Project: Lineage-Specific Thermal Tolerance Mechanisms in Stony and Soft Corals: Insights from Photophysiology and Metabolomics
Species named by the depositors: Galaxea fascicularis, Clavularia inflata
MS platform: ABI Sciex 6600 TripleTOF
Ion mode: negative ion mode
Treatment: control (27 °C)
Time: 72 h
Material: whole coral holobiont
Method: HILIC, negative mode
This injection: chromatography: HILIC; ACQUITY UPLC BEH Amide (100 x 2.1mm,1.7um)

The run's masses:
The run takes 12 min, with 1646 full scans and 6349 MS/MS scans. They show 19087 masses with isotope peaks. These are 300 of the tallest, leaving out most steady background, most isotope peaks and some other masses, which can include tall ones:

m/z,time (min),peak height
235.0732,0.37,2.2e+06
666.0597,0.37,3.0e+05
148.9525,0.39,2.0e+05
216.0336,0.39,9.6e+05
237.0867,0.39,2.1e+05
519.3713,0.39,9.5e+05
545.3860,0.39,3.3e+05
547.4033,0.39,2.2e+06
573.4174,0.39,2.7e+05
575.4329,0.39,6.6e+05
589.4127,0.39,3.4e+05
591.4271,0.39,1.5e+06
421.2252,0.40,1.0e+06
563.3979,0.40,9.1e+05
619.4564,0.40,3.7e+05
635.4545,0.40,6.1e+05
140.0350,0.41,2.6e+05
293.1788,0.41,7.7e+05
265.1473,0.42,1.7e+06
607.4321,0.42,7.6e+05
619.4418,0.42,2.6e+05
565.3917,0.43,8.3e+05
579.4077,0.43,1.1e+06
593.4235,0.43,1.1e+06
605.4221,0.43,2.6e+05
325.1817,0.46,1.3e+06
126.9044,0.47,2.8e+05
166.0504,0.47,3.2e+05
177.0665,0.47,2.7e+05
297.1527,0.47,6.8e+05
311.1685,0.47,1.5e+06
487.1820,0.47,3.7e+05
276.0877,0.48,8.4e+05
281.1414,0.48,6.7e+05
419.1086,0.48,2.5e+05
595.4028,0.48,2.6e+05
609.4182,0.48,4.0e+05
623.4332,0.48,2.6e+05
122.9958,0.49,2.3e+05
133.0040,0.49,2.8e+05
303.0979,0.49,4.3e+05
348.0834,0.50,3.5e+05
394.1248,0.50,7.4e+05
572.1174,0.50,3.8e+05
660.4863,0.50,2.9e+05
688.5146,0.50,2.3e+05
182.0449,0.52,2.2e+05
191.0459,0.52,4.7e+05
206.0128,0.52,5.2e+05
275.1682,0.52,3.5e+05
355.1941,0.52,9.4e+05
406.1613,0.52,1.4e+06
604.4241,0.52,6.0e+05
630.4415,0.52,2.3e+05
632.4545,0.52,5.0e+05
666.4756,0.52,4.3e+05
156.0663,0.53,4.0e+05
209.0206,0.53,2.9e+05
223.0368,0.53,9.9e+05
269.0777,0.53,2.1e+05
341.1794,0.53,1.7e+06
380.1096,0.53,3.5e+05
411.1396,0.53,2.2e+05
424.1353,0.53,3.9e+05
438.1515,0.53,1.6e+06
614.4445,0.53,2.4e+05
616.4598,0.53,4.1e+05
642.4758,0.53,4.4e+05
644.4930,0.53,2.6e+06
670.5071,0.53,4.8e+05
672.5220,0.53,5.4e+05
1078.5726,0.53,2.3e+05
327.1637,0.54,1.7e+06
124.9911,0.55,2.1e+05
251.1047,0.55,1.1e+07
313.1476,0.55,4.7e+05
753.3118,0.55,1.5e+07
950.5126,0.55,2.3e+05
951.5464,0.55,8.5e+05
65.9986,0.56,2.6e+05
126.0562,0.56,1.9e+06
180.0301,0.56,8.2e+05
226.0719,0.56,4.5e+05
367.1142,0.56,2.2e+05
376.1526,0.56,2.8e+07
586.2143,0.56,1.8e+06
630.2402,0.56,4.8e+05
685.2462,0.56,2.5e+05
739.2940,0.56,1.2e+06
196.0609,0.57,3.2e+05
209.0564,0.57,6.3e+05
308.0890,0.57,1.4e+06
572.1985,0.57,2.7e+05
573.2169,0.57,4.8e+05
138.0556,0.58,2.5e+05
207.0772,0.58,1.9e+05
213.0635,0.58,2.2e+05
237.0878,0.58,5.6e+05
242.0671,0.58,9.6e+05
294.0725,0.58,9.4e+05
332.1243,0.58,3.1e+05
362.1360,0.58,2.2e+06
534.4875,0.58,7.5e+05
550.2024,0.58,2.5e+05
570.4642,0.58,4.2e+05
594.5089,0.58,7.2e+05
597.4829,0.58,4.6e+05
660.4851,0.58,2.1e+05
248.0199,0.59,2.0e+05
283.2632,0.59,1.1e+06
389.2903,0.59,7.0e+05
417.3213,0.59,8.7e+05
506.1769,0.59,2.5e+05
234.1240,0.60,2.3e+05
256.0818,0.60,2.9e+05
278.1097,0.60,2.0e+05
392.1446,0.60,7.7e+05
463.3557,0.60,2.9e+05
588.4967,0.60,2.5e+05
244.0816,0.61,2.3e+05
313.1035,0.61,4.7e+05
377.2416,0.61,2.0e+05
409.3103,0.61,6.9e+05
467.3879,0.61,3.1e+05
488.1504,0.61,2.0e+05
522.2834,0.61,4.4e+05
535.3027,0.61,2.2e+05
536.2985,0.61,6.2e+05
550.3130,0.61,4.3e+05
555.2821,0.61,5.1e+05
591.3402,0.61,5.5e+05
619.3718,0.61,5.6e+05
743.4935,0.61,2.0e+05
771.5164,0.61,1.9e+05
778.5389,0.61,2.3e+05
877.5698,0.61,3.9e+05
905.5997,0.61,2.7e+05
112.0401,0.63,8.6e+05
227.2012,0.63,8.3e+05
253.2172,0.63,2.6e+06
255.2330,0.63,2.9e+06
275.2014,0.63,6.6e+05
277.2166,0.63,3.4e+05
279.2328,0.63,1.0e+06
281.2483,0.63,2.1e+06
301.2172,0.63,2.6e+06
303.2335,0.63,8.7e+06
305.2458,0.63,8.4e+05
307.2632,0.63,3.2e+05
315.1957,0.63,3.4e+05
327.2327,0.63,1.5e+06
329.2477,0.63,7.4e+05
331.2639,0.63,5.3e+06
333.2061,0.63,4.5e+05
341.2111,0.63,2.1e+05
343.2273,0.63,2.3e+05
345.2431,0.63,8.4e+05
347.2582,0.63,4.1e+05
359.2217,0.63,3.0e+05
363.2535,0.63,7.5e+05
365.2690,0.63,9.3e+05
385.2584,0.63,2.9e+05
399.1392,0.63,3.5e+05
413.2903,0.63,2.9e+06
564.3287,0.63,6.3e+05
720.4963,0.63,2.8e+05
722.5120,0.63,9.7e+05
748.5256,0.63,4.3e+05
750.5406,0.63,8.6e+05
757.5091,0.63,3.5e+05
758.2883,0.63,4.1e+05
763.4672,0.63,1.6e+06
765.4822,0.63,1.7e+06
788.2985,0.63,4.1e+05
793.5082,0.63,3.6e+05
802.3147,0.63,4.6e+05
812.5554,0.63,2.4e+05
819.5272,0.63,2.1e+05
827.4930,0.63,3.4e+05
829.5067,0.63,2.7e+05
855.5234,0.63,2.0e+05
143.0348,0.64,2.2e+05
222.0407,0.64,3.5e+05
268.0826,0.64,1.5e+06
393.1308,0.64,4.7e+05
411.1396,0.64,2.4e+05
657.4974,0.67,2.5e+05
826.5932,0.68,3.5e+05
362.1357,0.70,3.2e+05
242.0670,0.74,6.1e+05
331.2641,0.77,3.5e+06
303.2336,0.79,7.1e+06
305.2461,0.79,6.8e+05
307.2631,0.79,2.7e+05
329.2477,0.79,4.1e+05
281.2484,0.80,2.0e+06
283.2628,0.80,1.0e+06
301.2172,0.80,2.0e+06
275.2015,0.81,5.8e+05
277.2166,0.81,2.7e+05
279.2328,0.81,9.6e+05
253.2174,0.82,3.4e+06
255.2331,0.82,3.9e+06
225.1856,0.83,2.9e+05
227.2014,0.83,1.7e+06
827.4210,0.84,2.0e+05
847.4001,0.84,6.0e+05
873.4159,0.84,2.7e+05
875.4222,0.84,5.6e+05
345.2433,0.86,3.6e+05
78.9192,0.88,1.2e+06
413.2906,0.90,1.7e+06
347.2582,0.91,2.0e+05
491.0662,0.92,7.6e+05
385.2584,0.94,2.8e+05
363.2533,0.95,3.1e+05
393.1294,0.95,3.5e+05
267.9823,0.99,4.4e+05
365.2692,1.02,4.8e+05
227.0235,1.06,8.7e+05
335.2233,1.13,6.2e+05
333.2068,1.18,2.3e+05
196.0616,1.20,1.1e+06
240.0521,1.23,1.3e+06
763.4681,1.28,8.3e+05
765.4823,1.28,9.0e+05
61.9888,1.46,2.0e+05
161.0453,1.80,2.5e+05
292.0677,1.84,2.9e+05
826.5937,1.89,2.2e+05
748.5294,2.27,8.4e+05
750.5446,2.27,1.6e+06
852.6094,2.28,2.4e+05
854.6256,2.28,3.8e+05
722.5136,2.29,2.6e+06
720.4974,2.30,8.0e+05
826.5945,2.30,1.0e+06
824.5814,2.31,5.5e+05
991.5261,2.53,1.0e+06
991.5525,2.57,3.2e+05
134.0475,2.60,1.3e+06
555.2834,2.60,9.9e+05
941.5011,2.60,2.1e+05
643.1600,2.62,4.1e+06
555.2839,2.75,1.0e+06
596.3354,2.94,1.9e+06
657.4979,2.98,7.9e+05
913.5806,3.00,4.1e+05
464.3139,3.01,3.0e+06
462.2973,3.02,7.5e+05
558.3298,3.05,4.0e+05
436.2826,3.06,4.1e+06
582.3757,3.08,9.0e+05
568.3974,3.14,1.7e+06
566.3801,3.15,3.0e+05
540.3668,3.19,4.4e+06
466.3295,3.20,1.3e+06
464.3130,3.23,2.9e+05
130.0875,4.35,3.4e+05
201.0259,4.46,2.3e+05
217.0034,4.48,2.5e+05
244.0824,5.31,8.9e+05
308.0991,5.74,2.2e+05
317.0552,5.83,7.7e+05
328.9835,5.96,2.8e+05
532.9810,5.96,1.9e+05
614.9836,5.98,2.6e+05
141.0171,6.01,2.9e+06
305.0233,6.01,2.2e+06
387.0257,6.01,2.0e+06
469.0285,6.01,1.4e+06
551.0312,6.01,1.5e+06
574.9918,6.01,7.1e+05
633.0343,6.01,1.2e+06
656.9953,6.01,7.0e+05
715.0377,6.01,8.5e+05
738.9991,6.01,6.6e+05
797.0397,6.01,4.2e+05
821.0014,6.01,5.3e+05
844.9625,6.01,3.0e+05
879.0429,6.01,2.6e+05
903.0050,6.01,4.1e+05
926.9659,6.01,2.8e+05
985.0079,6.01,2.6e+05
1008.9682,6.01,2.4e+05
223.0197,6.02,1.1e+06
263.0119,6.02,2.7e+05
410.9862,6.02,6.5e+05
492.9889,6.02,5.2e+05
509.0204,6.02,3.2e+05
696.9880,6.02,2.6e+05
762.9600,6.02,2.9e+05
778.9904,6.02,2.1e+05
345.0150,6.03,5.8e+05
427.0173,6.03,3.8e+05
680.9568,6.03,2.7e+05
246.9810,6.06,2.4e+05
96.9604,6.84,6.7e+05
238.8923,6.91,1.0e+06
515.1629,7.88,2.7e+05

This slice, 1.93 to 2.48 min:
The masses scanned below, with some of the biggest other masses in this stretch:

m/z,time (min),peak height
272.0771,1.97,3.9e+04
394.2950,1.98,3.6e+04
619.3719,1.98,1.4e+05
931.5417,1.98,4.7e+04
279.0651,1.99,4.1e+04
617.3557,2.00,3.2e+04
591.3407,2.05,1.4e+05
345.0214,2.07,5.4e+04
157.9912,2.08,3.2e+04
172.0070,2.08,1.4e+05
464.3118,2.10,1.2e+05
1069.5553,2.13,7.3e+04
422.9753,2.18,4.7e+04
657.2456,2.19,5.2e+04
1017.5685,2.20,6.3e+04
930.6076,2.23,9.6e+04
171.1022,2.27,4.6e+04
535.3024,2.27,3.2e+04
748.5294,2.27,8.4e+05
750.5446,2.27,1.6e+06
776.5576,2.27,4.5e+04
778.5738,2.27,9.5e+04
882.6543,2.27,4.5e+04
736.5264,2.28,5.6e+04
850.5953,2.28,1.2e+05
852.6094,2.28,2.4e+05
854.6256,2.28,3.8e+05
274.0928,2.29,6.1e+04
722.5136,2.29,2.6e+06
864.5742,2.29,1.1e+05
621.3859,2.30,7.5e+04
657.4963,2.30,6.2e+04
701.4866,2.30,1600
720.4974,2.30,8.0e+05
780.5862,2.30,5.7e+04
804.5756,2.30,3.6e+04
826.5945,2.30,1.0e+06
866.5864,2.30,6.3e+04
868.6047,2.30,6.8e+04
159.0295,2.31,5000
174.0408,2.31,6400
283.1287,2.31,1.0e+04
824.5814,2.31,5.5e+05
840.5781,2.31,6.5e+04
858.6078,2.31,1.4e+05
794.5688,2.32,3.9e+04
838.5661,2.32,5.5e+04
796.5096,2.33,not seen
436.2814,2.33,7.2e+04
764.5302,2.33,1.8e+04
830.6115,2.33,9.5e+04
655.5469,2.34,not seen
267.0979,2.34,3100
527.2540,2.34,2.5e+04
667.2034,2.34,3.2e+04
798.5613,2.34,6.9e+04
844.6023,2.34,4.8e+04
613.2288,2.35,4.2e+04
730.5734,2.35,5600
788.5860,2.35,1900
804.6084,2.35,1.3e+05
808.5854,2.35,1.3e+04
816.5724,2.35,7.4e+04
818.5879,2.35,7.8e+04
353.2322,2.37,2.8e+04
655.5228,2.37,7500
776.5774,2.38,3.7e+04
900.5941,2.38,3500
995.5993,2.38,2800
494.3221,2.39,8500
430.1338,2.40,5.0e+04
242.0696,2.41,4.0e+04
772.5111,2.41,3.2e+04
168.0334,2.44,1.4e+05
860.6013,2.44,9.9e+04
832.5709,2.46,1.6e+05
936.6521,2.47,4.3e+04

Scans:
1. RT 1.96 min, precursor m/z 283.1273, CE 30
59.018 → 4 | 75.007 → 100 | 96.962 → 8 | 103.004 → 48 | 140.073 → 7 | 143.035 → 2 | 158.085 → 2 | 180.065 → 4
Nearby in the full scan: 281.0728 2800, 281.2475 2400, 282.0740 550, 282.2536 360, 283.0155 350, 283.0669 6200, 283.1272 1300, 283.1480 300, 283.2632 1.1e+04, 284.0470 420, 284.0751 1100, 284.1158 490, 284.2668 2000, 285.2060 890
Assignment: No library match. Tentative formulas, best first: C13H19N2O5-, score 0.31. Small ions: 140.073 C7H10NO2-, 103.004 C3H3O4-, 75.007 C2H3O3-. The spectrum may be mixed.

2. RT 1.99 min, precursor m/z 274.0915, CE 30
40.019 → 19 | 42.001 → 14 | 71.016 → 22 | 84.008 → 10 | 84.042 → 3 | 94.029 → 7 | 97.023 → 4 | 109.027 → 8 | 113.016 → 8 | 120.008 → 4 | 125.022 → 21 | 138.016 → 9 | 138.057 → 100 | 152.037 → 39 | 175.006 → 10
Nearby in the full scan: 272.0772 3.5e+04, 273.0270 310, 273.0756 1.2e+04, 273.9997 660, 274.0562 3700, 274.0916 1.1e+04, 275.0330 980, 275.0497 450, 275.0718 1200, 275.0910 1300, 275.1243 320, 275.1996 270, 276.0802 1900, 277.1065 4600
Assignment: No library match. Formula: undetermined. Small ions: 84.008 C3H2NO2-, 40.019 C2H2N-.

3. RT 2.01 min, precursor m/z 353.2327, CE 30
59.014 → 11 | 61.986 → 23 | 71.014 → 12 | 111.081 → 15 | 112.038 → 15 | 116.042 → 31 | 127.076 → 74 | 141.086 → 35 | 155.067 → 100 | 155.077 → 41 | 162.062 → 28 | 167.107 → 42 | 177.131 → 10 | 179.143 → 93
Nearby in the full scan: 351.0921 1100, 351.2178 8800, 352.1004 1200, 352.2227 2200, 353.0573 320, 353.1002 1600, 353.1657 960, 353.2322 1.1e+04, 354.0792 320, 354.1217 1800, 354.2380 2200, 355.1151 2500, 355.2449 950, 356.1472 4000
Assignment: Tentative composition C20H33O5-.

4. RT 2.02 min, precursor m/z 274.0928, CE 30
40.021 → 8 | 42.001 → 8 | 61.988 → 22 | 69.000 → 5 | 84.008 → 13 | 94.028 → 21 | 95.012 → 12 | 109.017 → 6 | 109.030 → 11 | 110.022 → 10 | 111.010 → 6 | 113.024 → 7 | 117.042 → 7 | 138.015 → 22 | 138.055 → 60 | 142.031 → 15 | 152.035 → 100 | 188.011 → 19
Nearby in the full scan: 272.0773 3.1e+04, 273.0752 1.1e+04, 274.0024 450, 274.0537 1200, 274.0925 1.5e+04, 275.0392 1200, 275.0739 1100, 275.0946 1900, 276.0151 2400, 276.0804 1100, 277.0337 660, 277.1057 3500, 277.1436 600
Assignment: The ion is best explained as C11H16NO7-.
Peak assignments: 84.008 = C3H2NO2-; 109.030 = C6H5O2-; 111.010 = C5H3O3-; 113.024 = C5H5O3-; 138.055 = C7H8NO2-; 152.035 = C7H6NO3-

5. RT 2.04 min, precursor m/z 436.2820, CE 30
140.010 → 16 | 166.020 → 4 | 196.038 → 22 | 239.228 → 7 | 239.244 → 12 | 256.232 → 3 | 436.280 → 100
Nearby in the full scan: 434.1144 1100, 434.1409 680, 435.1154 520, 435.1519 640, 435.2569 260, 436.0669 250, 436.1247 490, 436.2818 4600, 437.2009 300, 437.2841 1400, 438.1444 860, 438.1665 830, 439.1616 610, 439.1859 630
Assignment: Ion C21H43NO6P-, likely [M-H]- of C21H44NO6P; structure open. A better scan would help confirm this.
Peak assignments: 140.010 = C2H7NO4P-; 196.038 = C5H11NO5P-; 436.280 = precursor

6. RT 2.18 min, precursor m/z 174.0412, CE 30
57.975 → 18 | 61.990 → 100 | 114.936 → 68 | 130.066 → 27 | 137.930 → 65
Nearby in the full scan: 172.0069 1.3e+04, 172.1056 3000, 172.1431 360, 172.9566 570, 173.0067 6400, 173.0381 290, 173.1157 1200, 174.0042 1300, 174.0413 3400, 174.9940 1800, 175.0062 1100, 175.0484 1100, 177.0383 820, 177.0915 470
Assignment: Tentative composition C6H8NO5-. A better scan would help confirm this. Some main peaks are unassigned, so the spectrum may be mixed.

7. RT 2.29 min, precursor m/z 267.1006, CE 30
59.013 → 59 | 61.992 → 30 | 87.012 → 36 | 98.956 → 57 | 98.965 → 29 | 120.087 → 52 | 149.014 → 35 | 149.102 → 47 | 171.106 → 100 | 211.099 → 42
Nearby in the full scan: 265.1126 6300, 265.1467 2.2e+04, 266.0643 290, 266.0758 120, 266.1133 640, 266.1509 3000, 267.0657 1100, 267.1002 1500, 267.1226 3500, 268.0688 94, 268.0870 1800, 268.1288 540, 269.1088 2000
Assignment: Ion formula C12H15N2O5-; adduct and structure open. A better scan would help confirm this. The spectrum may be mixed.

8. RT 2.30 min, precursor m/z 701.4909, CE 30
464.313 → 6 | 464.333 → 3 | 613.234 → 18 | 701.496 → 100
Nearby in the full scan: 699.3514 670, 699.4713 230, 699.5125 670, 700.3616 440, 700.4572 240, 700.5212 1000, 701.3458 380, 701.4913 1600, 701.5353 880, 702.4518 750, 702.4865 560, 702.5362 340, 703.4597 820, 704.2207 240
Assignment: Tentative composition C40H68F3O6-. This ion alone may not settle the call.

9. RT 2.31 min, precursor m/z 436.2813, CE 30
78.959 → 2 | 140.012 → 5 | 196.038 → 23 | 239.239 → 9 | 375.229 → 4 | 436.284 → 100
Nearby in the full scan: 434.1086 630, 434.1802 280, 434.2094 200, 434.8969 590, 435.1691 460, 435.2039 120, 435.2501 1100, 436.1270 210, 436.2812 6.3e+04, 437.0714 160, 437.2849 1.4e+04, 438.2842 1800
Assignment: Ion formula C21H43NO6P-; adduct and structure open.
Peak assignments: 78.959 = O3P-; 140.012 = C2H7NO4P-; 239.239 = C16H31O-; 375.229 = C19H36O5P- (C2H7NO lost); 436.284 = precursor

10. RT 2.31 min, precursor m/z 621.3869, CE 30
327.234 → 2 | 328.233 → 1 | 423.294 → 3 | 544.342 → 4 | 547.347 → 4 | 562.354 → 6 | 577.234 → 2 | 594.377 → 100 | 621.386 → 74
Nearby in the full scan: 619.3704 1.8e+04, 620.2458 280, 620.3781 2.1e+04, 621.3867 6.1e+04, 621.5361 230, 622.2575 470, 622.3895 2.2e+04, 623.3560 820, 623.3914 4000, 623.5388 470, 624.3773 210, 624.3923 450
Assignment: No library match. Tentative formulas, best first: C32H53N4O8-, score 0.08. Losses from the precursor: HCN to 594.377.

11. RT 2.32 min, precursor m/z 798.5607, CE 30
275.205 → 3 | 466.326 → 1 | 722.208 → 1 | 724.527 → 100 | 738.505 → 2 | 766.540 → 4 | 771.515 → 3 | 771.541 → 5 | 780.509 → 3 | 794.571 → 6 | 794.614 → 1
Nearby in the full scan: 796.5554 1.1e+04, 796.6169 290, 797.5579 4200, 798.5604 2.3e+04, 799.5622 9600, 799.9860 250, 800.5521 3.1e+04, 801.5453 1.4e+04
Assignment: Tentative composition C42H82NNaO9P-. This ion alone may not settle the call.
Peak assignments: 766.540 = C41H78NNaO8P- (CH4O lost)

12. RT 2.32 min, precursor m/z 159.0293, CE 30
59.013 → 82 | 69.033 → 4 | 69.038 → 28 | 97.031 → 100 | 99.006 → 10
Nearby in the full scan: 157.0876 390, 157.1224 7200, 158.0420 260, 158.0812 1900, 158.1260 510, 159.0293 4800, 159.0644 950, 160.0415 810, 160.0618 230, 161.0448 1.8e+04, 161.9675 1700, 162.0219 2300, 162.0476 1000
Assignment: Ion formula C6H7O5-; adduct and structure open.
Peak assignments: 59.013 = C2H3O2-; 69.033 = C4H5O- (C2H2O4 lost); 97.031 = C5H5O2- (CH2O3 lost)

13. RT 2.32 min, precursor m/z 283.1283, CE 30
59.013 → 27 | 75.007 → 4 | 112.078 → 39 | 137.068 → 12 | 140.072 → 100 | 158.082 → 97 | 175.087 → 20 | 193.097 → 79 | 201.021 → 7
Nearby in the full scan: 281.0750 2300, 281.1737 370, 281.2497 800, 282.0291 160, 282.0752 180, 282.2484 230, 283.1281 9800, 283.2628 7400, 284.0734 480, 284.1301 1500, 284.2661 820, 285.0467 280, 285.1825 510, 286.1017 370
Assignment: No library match. Tentative formulas, best first: C13H19N2O5-, score 0.49. Small ions: 59.013 C2H3O2-.

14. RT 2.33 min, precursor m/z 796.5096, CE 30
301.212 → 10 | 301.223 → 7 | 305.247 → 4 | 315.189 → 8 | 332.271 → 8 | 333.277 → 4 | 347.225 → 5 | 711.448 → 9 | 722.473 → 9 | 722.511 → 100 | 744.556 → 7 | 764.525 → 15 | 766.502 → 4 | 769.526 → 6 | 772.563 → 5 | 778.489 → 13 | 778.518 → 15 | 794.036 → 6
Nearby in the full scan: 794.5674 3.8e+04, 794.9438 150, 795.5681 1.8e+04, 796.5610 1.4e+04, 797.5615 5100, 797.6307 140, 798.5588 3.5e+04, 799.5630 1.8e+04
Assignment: Tentatively the lipid PC 34:5 (C42H74NO8P, [M+HCOO]-).
Peak assignments: 722.473 = C40H69NO8P- (C3H6O2 lost); 722.511 = C41H73NO7P- (C2H2O3 lost); 766.502 = C42H73NO9P- (CH2O lost)

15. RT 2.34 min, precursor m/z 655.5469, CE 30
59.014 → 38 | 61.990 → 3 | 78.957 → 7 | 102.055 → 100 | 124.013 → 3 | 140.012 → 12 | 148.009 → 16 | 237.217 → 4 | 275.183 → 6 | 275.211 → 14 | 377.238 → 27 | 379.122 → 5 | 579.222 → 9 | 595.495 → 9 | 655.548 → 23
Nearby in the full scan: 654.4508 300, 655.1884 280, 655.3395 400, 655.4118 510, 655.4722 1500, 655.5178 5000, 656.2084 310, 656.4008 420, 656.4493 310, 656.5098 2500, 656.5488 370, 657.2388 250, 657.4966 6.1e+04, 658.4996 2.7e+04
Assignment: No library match. Formula: undetermined. Small ions: 102.055 C4H8NO2-, 59.014 C2H3O2-.

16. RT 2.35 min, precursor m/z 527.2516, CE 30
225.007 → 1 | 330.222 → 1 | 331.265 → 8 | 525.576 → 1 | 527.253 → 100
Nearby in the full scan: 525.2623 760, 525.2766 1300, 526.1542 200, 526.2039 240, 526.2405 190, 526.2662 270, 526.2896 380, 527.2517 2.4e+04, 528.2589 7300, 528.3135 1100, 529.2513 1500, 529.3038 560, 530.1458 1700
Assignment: Tentatively the lipid SQMG 14:0 (C23H44O11S, [M-H]-).
Peak assignments: 225.007 = C6H9O7S-; 527.253 = precursor

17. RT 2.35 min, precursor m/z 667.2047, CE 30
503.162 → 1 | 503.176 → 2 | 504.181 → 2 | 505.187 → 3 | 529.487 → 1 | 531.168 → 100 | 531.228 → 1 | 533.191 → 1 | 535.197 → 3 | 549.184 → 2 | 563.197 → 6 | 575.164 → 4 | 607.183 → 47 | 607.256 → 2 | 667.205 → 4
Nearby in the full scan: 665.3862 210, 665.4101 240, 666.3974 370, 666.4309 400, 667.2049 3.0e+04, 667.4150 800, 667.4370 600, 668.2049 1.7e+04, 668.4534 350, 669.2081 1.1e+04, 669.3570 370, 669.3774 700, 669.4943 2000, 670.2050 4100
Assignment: Tentative composition C34H35O14-.
Peak assignments: 607.183 = C32H31O12- (C2H4O2 lost); 667.205 = precursor

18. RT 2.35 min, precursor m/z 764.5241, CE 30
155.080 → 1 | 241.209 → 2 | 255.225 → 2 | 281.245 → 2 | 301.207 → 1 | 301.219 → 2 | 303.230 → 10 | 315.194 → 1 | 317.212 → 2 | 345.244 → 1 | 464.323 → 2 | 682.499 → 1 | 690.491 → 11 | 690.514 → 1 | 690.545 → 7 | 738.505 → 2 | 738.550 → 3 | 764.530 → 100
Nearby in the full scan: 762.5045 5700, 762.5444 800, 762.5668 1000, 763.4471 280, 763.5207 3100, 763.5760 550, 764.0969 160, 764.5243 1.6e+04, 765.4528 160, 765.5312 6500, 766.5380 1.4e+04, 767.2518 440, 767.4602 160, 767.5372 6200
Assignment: Tentative composition C43H75NO8P-.
Peak assignments: 281.245 = C18H33O2-; 301.219 = C20H29O2-; 303.230 = C20H31O2-; 317.212 = C20H29O3-; 345.244 = C22H33O3-; 738.505 = C41H73NO8P- (C2H2 lost); 764.530 = precursor

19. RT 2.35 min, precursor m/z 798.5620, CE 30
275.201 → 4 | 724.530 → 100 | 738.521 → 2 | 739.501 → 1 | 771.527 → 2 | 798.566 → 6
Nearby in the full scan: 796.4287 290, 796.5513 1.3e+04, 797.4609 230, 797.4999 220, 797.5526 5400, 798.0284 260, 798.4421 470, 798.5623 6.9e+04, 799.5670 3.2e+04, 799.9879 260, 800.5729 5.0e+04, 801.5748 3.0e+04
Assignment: Ion formula C44H81NO9P-; adduct and structure open.
Peak assignments: 275.201 = C18H27O2-; 798.566 = precursor

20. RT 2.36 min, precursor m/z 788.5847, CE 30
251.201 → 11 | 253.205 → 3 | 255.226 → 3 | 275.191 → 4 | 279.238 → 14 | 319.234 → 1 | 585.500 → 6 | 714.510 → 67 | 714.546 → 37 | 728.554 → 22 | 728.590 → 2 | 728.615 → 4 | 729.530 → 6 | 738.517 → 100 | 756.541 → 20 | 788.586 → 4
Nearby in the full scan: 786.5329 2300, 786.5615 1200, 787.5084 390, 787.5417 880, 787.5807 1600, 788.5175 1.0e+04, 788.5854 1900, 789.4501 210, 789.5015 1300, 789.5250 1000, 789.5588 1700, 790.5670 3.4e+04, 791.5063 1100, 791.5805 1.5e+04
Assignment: Tentative composition C43H83NO9P-. This ion alone may not settle the call. The spectrum may be mixed.
Peak assignments: 251.201 = C16H27O2-; 585.500 = C35H70O4P-; 714.510 = C39H73NO8P- (C4H10O lost); 728.554 = C41H79NO7P- (C2H4O2 lost); 788.586 = precursor

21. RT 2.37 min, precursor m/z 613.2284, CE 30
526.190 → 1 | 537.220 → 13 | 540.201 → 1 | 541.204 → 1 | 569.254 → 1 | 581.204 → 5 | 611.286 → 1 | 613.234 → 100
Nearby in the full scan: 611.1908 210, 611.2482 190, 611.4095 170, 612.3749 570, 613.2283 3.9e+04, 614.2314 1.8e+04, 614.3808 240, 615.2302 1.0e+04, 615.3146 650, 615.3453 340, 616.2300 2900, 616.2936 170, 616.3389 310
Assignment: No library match. Tentative formulas, best first: C29H41O12S-, score 0.11. Losses from the precursor: CH4O to 581.204.

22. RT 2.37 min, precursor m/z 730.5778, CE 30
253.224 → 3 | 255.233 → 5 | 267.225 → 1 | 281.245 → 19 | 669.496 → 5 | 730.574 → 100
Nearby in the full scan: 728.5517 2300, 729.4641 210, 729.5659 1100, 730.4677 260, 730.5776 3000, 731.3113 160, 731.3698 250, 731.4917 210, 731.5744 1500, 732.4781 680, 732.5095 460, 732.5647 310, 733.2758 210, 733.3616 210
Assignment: Tentative composition C41H81NO7P-. A better scan would help confirm this.

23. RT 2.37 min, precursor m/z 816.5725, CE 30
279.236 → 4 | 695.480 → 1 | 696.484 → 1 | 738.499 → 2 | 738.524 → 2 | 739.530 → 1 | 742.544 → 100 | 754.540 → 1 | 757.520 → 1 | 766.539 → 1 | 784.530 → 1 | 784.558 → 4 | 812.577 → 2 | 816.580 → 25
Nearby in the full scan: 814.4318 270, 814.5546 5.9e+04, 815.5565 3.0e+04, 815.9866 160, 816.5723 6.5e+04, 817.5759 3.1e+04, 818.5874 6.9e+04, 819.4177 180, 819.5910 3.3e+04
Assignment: Ion formula C44H83NO10P-; adduct and structure open.

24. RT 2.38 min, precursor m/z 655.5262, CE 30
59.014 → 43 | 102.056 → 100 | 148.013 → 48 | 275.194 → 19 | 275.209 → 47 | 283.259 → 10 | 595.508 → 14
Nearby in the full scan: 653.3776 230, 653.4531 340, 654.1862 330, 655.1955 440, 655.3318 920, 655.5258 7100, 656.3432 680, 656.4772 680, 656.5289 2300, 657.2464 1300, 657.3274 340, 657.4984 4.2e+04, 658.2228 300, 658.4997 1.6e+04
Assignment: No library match. Formula: undetermined. Losses from the precursor: C2H4O2 to 595.508. Small ions: 102.056 C4H8NO2-, 59.014 C2H3O2-.

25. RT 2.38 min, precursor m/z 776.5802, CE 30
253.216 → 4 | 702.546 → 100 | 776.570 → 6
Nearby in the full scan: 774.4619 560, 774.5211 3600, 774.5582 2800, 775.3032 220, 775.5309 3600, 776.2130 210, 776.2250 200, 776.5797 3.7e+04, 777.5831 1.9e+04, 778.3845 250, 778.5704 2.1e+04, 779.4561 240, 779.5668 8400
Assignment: Appears at about the same time as scan 22, and together they fit one molecule, C41H82NO7P, as [M-H]- there and [M+HCOO]- here. The ion is then C42H83NO9P-.

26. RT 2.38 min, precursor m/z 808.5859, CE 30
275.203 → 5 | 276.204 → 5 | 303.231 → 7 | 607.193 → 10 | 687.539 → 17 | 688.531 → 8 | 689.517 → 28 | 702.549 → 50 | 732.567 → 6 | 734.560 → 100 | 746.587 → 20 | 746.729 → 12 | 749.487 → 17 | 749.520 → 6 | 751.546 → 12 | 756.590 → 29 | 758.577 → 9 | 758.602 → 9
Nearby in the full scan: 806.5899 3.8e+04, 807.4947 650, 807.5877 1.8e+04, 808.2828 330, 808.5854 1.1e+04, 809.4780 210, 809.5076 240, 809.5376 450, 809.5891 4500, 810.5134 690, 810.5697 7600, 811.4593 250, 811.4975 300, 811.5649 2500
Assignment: Tentative composition C46H83NO8P-. This ion alone may not settle the call.

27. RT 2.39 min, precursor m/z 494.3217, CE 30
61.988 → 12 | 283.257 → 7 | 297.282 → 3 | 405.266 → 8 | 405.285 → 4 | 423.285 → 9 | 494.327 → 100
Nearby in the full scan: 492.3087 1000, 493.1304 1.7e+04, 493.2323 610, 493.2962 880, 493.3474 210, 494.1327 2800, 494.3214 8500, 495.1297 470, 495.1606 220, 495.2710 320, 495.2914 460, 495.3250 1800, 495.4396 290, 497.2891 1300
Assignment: Tentative composition C24H49NO7P-. This ion alone may not settle the call.
Peak assignments: 297.282 = C19H37O2-; 423.285 = C21H44O6P- (C3H5NO lost); 494.327 = precursor

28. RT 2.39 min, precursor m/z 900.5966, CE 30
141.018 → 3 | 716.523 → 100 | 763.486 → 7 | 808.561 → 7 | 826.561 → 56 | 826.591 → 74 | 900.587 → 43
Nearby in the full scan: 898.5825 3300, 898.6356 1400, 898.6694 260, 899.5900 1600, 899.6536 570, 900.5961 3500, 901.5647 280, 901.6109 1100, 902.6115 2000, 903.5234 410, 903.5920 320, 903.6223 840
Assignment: Tentative composition C48H87NO12P-. This ion alone may not settle the call.
Peak assignments: 826.591 = C46H85NO9P- (C2H2O3 lost); 900.587 = precursor

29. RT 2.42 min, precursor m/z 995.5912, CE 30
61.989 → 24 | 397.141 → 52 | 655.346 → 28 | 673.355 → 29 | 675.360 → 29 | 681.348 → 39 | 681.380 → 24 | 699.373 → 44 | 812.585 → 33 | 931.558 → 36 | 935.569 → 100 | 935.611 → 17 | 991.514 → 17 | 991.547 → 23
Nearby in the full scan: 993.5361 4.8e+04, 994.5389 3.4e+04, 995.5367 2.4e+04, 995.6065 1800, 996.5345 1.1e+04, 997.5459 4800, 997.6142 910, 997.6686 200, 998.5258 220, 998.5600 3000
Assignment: Tentative composition C53H88O15P-. This ion alone may not settle the call.

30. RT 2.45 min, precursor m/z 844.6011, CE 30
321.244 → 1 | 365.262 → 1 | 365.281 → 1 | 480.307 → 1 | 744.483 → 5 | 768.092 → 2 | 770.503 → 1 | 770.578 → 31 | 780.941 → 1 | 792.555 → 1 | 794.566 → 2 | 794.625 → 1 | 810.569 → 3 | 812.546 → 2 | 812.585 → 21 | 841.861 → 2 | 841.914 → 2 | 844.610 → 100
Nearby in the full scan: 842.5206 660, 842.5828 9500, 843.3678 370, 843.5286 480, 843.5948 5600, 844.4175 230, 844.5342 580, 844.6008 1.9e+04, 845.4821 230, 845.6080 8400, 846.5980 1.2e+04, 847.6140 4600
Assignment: Ion formula C46H87NO10P-; adduct and structure open.

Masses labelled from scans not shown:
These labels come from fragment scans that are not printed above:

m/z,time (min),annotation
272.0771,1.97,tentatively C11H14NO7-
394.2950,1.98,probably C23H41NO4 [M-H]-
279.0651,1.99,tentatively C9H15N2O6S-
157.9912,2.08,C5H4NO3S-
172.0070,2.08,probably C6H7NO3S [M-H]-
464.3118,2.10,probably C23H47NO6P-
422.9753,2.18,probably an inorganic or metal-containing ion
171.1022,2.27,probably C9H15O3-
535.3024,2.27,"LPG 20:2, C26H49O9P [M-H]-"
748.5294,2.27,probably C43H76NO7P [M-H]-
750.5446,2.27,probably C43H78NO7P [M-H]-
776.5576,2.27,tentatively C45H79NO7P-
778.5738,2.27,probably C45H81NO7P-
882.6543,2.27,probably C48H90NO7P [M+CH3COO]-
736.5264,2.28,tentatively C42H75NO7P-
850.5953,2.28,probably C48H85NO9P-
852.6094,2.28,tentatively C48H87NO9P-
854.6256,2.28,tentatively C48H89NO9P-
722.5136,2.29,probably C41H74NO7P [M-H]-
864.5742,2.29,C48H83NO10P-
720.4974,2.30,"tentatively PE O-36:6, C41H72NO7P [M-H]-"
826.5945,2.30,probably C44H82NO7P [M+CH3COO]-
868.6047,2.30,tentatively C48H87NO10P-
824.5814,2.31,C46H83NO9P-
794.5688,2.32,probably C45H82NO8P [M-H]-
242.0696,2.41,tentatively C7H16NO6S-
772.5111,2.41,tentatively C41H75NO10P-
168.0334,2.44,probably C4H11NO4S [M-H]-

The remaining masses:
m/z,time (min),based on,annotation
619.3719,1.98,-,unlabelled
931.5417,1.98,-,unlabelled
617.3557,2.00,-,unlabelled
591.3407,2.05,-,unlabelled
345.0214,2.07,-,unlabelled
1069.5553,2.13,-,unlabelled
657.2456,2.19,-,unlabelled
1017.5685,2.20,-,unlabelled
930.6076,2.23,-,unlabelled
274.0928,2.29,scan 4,C11H16NO7-
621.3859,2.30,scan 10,unlabelled
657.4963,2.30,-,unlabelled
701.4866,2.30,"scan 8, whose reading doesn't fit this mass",unlabelled
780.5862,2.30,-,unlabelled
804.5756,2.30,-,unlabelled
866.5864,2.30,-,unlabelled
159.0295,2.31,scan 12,C6H7O5-
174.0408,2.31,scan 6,tentatively C6H8NO5- (the spectrum may be mixed)
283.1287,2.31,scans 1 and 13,unlabelled
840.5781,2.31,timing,probably [M+HCOO]- of the molecule that gives 794.5688 (C45H82NO8P)
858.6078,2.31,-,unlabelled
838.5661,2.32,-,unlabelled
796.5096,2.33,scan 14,"tentatively PC 34:5, C42H74NO8P [M+HCOO]- (not in the survey scan, so doubtful)"
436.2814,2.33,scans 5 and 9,probably C21H44NO6P [M-H]-
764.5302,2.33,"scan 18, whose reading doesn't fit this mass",unlabelled
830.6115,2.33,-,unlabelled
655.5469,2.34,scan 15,unlabelled
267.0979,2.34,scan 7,probably C12H15N2O5- (the spectrum may be mixed)
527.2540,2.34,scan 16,"tentatively SQMG 14:0, C23H44O11S [M-H]-"
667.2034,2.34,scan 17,tentatively C34H35O14-
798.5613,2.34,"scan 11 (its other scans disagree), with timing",probably [M-H+HCOONa]- of the molecule that gives 730.5734 (tentatively C41H82NO7P)
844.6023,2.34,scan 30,probably C46H87NO10P-
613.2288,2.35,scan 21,unlabelled
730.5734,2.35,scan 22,"tentatively C41H81NO7P-, which with 776.5774 and 798.5613 fits [M-H]- of C41H82NO7P"
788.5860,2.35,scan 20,tentatively C43H83NO9P- (the spectrum may be mixed)
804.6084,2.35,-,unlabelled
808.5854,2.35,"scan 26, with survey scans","probably an isotope peak of 807.5846, and not the ion that its scan alone suggests"
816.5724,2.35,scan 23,probably C44H83NO10P-
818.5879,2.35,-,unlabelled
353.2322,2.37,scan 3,tentatively C20H33O5-
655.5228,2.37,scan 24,unlabelled
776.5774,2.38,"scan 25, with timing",probably [M+HCOO]- of the molecule that gives 730.5734 (tentatively C41H82NO7P)
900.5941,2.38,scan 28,tentatively C48H87NO12P-
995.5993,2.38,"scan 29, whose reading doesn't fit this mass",unlabelled
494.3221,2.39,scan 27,tentatively C24H49NO7P-
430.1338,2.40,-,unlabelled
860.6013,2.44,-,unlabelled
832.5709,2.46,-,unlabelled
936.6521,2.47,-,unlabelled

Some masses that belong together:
- At 2.32 min, 2 masses probably come from one molecule, C45H82NO8P: 794.5688 [M-H]- and 840.5781 [M+HCOO]-.
- At 2.35 min, 3 masses probably come from one molecule, C41H82NO7P: 730.5734 [M-H]-, 776.5774 [M+HCOO]- and 798.5613 [M-H+HCOONa]-.